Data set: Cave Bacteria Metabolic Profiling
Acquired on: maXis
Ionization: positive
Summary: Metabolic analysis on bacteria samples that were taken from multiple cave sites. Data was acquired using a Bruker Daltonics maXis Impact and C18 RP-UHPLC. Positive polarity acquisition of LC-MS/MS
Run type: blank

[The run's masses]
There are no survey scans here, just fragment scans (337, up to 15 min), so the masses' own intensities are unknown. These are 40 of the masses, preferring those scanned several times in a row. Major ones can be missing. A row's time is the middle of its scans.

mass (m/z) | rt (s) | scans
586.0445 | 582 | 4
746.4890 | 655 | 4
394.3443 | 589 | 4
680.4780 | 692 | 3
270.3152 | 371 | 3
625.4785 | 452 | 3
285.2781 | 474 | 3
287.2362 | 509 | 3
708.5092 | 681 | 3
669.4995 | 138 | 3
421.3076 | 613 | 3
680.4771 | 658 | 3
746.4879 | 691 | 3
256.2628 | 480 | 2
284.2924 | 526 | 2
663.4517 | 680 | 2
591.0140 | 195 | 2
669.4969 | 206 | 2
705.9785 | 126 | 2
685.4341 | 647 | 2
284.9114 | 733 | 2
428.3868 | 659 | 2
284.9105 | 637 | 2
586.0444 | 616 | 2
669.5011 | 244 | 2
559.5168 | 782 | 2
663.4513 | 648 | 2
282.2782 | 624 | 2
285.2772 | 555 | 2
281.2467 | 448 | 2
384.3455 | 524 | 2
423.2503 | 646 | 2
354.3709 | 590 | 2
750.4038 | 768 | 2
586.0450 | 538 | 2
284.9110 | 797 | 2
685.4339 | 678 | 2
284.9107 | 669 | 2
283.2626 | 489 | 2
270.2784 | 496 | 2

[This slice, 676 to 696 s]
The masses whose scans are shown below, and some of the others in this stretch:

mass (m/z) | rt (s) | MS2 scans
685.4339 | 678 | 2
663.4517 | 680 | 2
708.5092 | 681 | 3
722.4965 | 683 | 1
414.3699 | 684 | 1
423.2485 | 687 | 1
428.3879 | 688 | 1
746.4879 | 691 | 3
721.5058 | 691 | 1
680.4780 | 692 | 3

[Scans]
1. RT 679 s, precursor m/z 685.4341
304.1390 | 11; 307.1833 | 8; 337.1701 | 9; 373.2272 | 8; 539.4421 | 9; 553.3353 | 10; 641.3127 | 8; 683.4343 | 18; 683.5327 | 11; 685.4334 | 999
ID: Ion formula C42H63NaO4P+; adduct and structure open. This ion alone may not settle the call.

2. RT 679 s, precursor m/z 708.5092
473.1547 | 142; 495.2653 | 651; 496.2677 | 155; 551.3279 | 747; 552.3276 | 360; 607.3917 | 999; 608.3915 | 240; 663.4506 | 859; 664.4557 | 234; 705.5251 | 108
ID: Precursor loses C2H7N to 663.4506. Ranked ion formulas (unconfirmed): C37H76NO7P2+, score 0.13. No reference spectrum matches.

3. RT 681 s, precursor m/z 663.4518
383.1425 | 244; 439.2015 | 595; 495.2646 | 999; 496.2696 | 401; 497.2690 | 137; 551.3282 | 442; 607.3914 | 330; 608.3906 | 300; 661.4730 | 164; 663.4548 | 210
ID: Formula C42H63O4P, ion [M+H]+. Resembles Tris(2,4-di-tert-butylphenyl)phosphate (CC(C)(C)c1ccc(OP(=O)(Oc2ccc(C(C)(C)C)cc2C(C)(C)C)Oc2ccc(C(C)(C)C)cc2C(C)(C)C)c(C(C)(C)C)c1) but not peak for peak; possibly an isomer.
Assigned peaks:
  663.4548 C42H64O4P+ (precursor)
  607.3914 C38H56O4P+
  551.3282 C34H48O4P+
  495.2646 C30H40O4P+
  439.2015 C26H32O4P+
  383.1425 C22H24O4P+

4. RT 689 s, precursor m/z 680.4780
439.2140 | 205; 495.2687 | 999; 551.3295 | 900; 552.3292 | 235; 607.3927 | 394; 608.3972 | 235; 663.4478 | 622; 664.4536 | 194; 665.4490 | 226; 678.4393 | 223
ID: Best ion formula, uncertain: C42H67NO4P+. Estimated probability 0.56.
Assigned peaks:
  663.4478 C42H64O4P+
  607.3927 C38H56O4P+
  552.3292 C33H47NO4P+
  551.3295 C34H48O4P+
  495.2687 C30H40O4P+

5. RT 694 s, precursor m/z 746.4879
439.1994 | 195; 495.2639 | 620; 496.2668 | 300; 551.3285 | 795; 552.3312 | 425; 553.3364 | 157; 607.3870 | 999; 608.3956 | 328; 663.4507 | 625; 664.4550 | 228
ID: Formula: undetermined. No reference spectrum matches.

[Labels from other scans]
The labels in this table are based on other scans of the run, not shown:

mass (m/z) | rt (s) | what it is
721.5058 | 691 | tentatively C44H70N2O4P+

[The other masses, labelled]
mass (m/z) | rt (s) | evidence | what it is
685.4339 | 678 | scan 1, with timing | probably [M+Na]+ of the molecule that gives 663.4517 (tentatively Tris(2,4-di-tert-butylphenyl)phosphate or an isomer), usually a lab contaminant
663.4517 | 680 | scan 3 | tentatively Tris(2,4-di-tert-butylphenyl)phosphate or an isomer, C42H63O4P [M+H]+, usually a lab contaminant
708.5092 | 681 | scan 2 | unknown
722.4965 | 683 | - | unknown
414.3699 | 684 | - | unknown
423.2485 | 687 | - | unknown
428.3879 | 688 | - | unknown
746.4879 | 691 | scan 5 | unknown
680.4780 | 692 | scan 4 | tentatively C42H67NO4P+

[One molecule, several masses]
- At 680 s, 2 masses probably come from one molecule, tentatively Tris(2,4-di-tert-butylphenyl)phosphate or an isomer (C42H63O4P), usually a lab contaminant: 663.4517 [M+H]+ and 685.4339 [M+Na]+.